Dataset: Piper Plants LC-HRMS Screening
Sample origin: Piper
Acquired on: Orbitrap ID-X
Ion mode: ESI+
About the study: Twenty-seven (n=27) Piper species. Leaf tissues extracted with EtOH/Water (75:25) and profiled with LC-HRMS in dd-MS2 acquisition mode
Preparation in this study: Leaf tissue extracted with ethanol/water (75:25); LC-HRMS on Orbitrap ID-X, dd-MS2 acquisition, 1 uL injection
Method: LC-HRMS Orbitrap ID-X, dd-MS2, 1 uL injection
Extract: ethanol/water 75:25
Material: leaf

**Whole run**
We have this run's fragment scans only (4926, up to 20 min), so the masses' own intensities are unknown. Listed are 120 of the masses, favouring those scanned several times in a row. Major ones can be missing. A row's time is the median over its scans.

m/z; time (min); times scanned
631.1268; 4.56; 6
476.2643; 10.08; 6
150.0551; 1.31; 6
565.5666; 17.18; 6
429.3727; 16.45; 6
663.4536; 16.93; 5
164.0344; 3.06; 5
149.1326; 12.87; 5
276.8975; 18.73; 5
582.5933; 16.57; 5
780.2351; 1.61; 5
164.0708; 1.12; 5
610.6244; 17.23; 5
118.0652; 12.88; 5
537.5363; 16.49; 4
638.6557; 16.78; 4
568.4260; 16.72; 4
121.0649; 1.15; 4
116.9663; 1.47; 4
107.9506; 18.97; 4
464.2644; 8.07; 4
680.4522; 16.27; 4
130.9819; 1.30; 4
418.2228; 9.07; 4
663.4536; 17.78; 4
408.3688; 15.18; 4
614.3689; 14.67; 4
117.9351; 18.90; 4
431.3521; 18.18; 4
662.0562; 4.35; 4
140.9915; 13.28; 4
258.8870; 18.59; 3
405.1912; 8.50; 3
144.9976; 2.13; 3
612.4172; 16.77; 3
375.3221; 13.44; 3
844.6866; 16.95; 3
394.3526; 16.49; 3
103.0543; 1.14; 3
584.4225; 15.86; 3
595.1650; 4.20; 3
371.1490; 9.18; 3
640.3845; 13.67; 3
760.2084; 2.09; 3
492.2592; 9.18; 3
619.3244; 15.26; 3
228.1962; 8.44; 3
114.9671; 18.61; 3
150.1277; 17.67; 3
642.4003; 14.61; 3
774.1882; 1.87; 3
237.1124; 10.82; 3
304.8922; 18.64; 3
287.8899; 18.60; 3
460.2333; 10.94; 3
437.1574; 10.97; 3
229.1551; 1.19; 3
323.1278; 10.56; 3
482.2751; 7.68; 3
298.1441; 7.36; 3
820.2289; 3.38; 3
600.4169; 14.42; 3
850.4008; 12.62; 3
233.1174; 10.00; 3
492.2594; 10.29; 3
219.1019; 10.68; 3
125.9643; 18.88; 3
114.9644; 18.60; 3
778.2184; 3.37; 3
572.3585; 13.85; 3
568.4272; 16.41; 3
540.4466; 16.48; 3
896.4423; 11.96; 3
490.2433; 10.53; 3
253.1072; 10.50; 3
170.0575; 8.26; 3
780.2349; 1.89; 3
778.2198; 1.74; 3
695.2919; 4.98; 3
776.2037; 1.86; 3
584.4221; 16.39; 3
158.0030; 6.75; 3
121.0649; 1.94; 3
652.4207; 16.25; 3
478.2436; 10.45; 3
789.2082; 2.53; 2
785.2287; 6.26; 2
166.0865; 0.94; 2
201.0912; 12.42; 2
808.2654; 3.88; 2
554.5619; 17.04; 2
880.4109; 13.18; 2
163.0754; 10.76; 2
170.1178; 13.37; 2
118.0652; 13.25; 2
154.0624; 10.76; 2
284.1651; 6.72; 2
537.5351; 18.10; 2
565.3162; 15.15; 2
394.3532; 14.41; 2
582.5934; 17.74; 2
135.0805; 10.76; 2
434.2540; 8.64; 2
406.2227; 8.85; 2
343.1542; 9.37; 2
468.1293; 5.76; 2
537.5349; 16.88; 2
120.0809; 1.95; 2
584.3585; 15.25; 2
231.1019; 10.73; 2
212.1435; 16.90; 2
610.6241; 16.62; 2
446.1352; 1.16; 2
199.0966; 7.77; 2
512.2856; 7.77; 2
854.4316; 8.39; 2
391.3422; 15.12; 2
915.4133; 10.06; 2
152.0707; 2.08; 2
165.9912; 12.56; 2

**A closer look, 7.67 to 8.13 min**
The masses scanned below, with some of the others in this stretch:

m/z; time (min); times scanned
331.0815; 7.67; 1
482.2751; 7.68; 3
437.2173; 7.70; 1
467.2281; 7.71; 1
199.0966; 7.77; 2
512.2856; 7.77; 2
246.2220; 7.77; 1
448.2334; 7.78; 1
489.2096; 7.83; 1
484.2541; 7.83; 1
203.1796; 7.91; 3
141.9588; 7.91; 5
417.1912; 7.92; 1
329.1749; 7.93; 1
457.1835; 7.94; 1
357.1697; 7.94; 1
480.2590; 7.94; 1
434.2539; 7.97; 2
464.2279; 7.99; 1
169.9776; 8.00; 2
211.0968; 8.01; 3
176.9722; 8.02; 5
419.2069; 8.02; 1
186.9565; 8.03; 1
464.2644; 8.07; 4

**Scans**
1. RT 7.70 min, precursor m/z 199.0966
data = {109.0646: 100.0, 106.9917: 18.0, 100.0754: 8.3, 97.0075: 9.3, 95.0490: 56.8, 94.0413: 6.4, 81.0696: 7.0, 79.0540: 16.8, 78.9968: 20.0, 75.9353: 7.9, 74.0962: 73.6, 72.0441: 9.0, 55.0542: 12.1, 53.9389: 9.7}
Composition C10H15O4+; not identified further. Confidence 0.98.
Fragment ions:
55.0542 C4H7+
79.0540 C6H7+
81.0696 C6H9+
95.0490 C6H7O+
109.0646 C7H9O+

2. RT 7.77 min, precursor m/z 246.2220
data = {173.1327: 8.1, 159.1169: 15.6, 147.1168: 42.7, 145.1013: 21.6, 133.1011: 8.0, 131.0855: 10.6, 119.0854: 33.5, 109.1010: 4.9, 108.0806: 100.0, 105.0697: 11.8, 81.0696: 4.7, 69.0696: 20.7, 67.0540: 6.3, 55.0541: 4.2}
Composition C17H28N+; not identified further. Confidence 0.99.
Fragment ions:
55.0541 C4H7+
67.0540 C5H7+
69.0696 C5H9+
81.0696 C6H9+
105.0697 C8H9+
108.0806 C7H10N+
109.1010 C8H13+
119.0854 C9H11+
131.0855 C10H11+
133.1011 C10H13+
145.1013 C11H13+
147.1168 C11H15+
159.1169 C12H15+
173.1327 C13H17+

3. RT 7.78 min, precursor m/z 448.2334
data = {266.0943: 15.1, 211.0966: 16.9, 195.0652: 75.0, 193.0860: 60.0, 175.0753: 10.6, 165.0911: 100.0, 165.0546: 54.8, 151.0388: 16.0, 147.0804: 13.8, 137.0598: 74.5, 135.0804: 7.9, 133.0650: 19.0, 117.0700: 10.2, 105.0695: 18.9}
Likely formula C24H30O7 ([M+NH4]+, ion C24H34NO7+). Confidence 0.92.
Candidates for C24H30O7 [M+NH4]+, with the chance of each:
C=CCc1ccc(OC)c(OC(C)C(OC(C)=O)c2ccc(OC)c(OC)c2)c1OC: 7%
C=CCc1cc(OC)c(OC(C)C(OC(C)=O)c2ccc(OC)c(OC)c2)c(OC)c1: 5%
Piperkadsin b, C=CCC1(C(C)C(OC(C)=O)c2ccc(OC)c(OC)c2)C=C(OC)C(OC)=CC1=O: 3%
not listed: 85%
Fragment ions:
105.0695 C8H9+
117.0700 C9H9+
133.0650 C9H9O+
135.0804 C9H11O+
137.0598 C8H9O2+
147.0804 C10H11O+
151.0388 C8H7O3+
165.0546 C9H9O3+
165.0911 C10H13O2+
175.0753 C11H11O2+
193.0860 C11H13O3+
195.0652 C10H11O4+
211.0966 C11H15O4+

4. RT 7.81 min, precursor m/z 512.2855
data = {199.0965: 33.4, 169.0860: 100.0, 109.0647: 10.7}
Best ion formula, uncertain: C26H42NO9+. Confidence 0.54.
Fragment ions:
109.0647 C7H9O+
169.0860 C9H13O3+
199.0965 C10H15O4+

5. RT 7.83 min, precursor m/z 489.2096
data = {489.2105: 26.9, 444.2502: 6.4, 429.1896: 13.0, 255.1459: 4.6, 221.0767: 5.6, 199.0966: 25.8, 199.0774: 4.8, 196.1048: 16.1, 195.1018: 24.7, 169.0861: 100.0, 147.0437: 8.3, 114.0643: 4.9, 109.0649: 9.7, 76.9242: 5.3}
Best ion formula, uncertain: C24H34NaO9+. Confidence 0.58.
Fragment ions:
109.0649 C7H9O+
147.0437 C9H7O2+
169.0861 C9H13O3+
195.1018 C11H15O3+
199.0966 C10H15O4+
429.1896 C24H29O7+
489.2105 C24H34NaO9+ (precursor)

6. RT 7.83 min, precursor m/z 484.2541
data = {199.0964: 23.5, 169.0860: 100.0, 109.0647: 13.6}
Best ion formula, uncertain: C24H38NO9+. Confidence 0.80.
Fragment ions:
109.0647 C7H9O+
169.0860 C9H13O3+
199.0964 C10H15O4+

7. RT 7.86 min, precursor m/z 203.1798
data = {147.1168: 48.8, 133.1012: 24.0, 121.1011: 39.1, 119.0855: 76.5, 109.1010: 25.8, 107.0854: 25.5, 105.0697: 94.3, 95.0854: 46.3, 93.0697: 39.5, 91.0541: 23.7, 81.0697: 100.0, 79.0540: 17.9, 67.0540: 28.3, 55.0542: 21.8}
Composition C15H23+; not identified further. Confidence 1.00.
Fragment ions:
55.0542 C4H7+
67.0540 C5H7+
79.0540 C6H7+
81.0697 C6H9+
91.0541 C7H7+
93.0697 C7H9+
95.0854 C7H11+
105.0697 C8H9+
107.0854 C8H11+
109.1010 C8H13+
119.0855 C9H11+
121.1011 C9H13+
133.1012 C10H13+
147.1168 C11H15+

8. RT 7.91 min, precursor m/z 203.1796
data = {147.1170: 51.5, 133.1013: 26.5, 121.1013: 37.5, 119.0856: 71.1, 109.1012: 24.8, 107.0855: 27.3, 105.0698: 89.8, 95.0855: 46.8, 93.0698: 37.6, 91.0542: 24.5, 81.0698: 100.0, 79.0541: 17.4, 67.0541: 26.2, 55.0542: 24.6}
Composition C15H23+; not identified further. Confidence 1.00.
Fragment ions:
55.0542 C4H7+
67.0541 C5H7+
79.0541 C6H7+
81.0698 C6H9+
91.0542 C7H7+
93.0698 C7H9+
95.0855 C7H11+
105.0698 C8H9+
107.0855 C8H11+
109.1012 C8H13+
119.0856 C9H11+
121.1013 C9H13+
133.1013 C10H13+
147.1170 C11H15+

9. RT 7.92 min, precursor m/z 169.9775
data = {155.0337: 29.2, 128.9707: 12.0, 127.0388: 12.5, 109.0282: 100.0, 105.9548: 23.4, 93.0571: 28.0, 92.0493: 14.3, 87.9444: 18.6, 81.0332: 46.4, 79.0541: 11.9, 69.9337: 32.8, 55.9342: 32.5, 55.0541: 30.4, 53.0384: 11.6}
Reads as inorganic or metal-containing ion. A better scan would help confirm this. Confidence 0.78.

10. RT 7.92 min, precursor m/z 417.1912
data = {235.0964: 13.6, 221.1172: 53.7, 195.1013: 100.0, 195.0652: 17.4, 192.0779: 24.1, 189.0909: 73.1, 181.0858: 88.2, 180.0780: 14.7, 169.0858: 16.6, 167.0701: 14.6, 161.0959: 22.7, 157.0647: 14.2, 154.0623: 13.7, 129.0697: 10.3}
Likely formula C23H28O7 ([M+H]+, ion C23H29O7+). Confidence 0.82.
Fragment ions:
129.0697 C10H9+
154.0623 C8H10O3+•
157.0647 C11H9O+
161.0959 C11H13O+
167.0701 C9H11O3+
169.0858 C9H13O3+
180.0780 C10H12O3+•
181.0858 C10H13O3+
189.0909 C12H13O2+
192.0779 C11H12O3+•
195.0652 C10H11O4+
195.1013 C11H15O3+
221.1172 C13H17O3+
235.0964 C13H15O4+

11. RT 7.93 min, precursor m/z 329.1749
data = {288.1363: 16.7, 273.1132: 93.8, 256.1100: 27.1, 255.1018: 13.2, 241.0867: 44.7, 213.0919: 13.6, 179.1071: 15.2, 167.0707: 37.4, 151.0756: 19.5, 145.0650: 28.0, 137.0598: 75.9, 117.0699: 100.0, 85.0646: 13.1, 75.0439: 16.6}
Likely formula C20H24O4 ([M+H]+, ion C20H25O4+). Confidence 0.84.
Fragment ions:
75.0439 C3H7O2+
85.0646 C5H9O+
117.0699 C9H9+
137.0598 C8H9O2+
145.0650 C10H9O+
151.0756 C9H11O2+
167.0707 C9H11O3+
179.1071 C11H15O2+
241.0867 C15H13O3+
255.1018 C16H15O3+
256.1100 C16H16O3+•
288.1363 C17H20O4+•

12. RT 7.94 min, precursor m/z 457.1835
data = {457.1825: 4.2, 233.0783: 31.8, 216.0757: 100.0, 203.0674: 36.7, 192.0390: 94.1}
Likely formula C23H30O8 ([M+Na]+, ion C23H30NaO8+). Confidence 0.96.
Candidates for C23H30O8 [M+Na]+, with the chance of each:
C=CCc1cc(OC)c(OC(c2cc(OC)c(OC)c(OC)c2)C(O)CO)c(OC)c1: 22%
C=CCc1cc(OC)c(OC(C)C(O)c2cc(OC)c(OC)c(OC)c2O)c(OC)c1 (in silico): 11%
C=CCc1cc(OC)c(OC(CO)C(O)c2cc(OC)c(OC)c(OC)c2)c(OC)c1: 5%
not listed: 62%
Fragment ions:
192.0390 C8H9NaO4+•
203.0674 C10H12NaO3+
216.0757 C11H13NaO3+•
233.0783 C11H14NaO4+
457.1825 C23H30NaO8+ (precursor)

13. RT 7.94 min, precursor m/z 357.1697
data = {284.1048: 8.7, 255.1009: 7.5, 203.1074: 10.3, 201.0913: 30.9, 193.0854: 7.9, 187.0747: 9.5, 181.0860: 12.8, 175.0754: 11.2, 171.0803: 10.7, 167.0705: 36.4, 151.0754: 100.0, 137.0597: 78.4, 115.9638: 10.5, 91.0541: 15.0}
Composition C21H25O5+; not identified further. Confidence 1.00.
Fragment ions:
91.0541 C7H7+
137.0597 C8H9O2+
151.0754 C9H11O2+
167.0705 C9H11O3+
171.0803 C12H11O+
175.0754 C11H11O2+
181.0860 C10H13O3+
187.0747 C12H11O2+
193.0854 C11H13O3+
201.0913 C13H13O2+
203.1074 C13H15O2+
255.1009 C16H15O3+

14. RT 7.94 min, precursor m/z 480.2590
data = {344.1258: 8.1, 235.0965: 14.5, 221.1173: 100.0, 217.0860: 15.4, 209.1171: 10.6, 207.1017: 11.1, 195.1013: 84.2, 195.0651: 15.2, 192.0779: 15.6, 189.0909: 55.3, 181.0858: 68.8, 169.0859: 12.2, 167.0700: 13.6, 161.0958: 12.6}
Best ion formula, uncertain: C25H38NO8+. Confidence 0.73.
Fragment ions:
161.0958 C11H13O+
167.0700 C9H11O3+
169.0859 C9H13O3+
181.0858 C10H13O3+
189.0909 C12H13O2+
192.0779 C11H12O3+•
195.0651 C10H11O4+
195.1013 C11H15O3+
207.1017 C12H15O3+
209.1171 C12H17O3+
217.0860 C13H13O3+
221.1173 C13H17O3+
235.0965 C13H15O4+

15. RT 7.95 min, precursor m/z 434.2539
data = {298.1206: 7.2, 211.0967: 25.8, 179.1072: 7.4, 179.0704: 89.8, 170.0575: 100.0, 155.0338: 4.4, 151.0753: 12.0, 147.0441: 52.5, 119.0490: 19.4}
Likely formula C24H32O6 ([M+NH4]+, ion C24H36NO6+). Confidence 0.96.
Fragment ions:
119.0490 C8H7O+
147.0441 C9H7O2+
151.0753 C9H11O2+
155.0338 C7H7O4+
170.0575 C8H10O4+•
179.0704 C10H11O3+
179.1072 C11H15O2+
211.0967 C11H15O4+

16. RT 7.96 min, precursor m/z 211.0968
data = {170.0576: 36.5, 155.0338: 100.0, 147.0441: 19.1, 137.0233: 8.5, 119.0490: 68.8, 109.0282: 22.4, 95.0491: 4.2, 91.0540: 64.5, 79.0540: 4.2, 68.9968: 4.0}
Composition C11H15O4+; not identified further. Confidence 1.00.
Fragment ions:
68.9968 C3HO2+
79.0540 C6H7+
91.0540 C7H7+
95.0491 C6H7O+
109.0282 C6H5O2+
119.0490 C8H7O+
137.0233 C7H5O3+
147.0441 C9H7O2+
155.0338 C7H7O4+
170.0576 C8H10O4+•

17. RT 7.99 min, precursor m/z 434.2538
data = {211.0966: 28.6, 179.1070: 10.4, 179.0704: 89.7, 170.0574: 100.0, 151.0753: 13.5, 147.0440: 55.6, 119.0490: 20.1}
Likely formula C24H32O6 ([M+NH4]+, ion C24H36NO6+). Confidence 0.96.
Fragment ions:
119.0490 C8H7O+
147.0440 C9H7O2+
151.0753 C9H11O2+
170.0574 C8H10O4+•
179.0704 C10H11O3+
179.1070 C11H15O2+
211.0966 C11H15O4+

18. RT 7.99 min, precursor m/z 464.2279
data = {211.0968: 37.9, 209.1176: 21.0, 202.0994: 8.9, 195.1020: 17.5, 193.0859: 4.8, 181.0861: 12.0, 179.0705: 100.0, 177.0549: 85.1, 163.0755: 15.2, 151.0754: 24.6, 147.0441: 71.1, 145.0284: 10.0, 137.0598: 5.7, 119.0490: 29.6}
Best ion formula, uncertain: C24H34NO8+. Confidence 0.89.
Fragment ions:
119.0490 C8H7O+
137.0598 C8H9O2+
145.0284 C9H5O2+
147.0441 C9H7O2+
151.0754 C9H11O2+
163.0755 C10H11O2+
177.0549 C10H9O3+
179.0705 C10H11O3+
181.0861 C10H13O3+
193.0859 C11H13O3+
195.1020 C11H15O3+
209.1176 C12H17O3+
211.0968 C11H15O4+

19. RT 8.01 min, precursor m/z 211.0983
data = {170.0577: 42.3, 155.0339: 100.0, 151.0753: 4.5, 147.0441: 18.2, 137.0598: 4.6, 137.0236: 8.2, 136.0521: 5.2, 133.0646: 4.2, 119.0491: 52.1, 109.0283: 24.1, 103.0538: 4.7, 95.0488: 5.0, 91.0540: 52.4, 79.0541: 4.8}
Small ions: 155.0339 C7H7O4+, 109.0283 C6H5O2+, 91.0540 C7H7+. Commonly read as 91.0540 (benzyl or tropylium), though other structures fit. Formula: undetermined. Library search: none.

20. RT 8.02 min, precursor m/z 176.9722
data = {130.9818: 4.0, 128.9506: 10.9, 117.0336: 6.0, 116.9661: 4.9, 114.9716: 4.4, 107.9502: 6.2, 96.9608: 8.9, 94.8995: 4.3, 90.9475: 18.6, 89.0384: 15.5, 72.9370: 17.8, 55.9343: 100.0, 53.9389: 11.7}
Reads as inorganic or metal-containing ion. Confidence 0.80.

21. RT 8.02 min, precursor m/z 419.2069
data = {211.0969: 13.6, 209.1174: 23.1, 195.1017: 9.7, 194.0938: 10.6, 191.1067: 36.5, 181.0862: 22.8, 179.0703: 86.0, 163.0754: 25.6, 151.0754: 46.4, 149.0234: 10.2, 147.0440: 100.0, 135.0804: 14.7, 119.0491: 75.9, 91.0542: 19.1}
Likely formula C23H30O7 ([M+H]+, ion C23H31O7+). Confidence 0.82.
Candidates for C23H30O7 [M+H]+, with the chance of each:
COc1cc(CC(C)Oc2c(OC)cc(C=CCO)cc2OC)cc(OC)c1OC: 21%
C=CCc1cc(OC)c(OC(CO)Cc2cc(OC)c(OC)c(OC)c2)c(OC)c1: 13%
CC=Cc1cc(OC)c(OC(CO)Cc2cc(OC)c(OC)c(OC)c2)c(OC)c1: 5%
not listed: 61%
Fragment ions:
91.0542 C7H7+
119.0491 C8H7O+
135.0804 C9H11O+
147.0440 C9H7O2+
149.0234 C8H5O3+
151.0754 C9H11O2+
163.0754 C10H11O2+
179.0703 C10H11O3+
181.0862 C10H13O3+
191.1067 C12H15O2+
194.0938 C11H14O3+•
195.1017 C11H15O3+
209.1174 C12H17O3+
211.0969 C11H15O4+

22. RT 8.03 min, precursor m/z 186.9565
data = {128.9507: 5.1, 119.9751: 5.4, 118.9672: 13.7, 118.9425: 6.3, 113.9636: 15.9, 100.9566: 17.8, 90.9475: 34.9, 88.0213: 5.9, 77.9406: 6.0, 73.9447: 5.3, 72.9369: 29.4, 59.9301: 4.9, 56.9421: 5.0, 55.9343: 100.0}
Reads as inorganic or metal-containing ion. Confidence 0.80.

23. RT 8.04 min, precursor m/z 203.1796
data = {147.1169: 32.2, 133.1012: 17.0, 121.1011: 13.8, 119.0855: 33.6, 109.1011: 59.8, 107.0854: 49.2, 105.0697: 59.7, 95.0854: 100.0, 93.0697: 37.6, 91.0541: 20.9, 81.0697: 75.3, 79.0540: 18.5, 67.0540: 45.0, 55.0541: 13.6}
Composition C15H23+; not identified further. Confidence 1.00.
Fragment ions:
55.0541 C4H7+
67.0540 C5H7+
79.0540 C6H7+
81.0697 C6H9+
91.0541 C7H7+
93.0697 C7H9+
95.0854 C7H11+
105.0697 C8H9+
107.0854 C8H11+
109.1011 C8H13+
119.0855 C9H11+
121.1011 C9H13+
133.1012 C10H13+
147.1169 C11H15+

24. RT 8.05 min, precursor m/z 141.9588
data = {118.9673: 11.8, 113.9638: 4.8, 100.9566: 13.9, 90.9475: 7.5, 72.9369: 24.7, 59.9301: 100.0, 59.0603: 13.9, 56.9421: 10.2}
Reads as inorganic or metal-containing ion. Confidence 0.80.

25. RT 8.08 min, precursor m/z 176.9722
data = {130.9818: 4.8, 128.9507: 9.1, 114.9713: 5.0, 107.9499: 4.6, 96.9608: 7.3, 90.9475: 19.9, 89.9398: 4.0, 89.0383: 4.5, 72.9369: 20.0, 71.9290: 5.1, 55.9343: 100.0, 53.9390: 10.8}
Reads as inorganic or metal-containing ion. Confidence 0.80.

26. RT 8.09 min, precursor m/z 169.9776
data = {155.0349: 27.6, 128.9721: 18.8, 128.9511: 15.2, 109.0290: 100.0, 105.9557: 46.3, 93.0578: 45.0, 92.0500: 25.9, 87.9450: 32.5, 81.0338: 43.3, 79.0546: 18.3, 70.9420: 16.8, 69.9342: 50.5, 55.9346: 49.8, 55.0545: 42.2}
Reads as inorganic or metal-containing ion. A better scan would help confirm this. Confidence 0.78.

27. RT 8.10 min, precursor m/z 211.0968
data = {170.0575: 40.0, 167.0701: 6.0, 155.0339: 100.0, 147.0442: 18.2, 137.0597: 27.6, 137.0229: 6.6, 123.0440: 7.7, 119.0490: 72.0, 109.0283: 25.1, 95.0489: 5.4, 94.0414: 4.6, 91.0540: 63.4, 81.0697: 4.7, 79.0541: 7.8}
Composition C11H15O4+; not identified further. Confidence 1.00.
Fragment ions:
79.0541 C6H7+
81.0697 C6H9+
91.0540 C7H7+
95.0489 C6H7O+
109.0283 C6H5O2+
119.0490 C8H7O+
123.0440 C7H7O2+
137.0229 C7H5O3+
137.0597 C8H9O2+
147.0442 C9H7O2+
155.0339 C7H7O4+
167.0701 C9H11O3+
170.0575 C8H10O4+•

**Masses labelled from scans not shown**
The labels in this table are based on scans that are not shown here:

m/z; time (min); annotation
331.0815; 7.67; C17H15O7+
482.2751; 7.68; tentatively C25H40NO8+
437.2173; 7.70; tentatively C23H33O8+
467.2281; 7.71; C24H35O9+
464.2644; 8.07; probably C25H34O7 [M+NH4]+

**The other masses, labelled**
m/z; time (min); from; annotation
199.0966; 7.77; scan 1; C10H15O4+
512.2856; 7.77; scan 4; tentatively C26H42NO9+
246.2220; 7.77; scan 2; C17H28N+
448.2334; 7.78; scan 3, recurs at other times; probably C24H30O7 [M+NH4]+ (perhaps background, or a peak's tail)
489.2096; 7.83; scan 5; tentatively C24H34NaO9+
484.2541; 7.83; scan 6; tentatively C24H38NO9+
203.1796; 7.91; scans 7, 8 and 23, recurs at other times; C15H23+ (perhaps background, or a peak's tail)
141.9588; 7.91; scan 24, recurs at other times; probably an inorganic or metal-containing ion (perhaps background, or a peak's tail)
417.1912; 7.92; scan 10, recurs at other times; probably C23H28O7 [M+H]+ (perhaps background, or a peak's tail)
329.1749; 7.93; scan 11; probably C20H24O4 [M+H]+
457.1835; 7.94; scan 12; probably C23H30O8 [M+Na]+
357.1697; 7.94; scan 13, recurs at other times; C21H25O5+ (perhaps background, or a peak's tail)
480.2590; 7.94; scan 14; tentatively C25H38NO8+
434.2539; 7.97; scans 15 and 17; probably C24H32O6 [M+NH4]+
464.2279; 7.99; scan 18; tentatively C24H34NO8+
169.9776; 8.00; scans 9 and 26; probably an inorganic or metal-containing ion
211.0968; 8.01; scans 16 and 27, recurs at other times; C11H15O4+ (perhaps background, or a peak's tail)
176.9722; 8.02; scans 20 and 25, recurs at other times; probably an inorganic or metal-containing ion (perhaps background, or a peak's tail)
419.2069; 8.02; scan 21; probably C23H30O7 [M+H]+
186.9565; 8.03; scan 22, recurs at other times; probably an inorganic or metal-containing ion (perhaps background, or a peak's tail)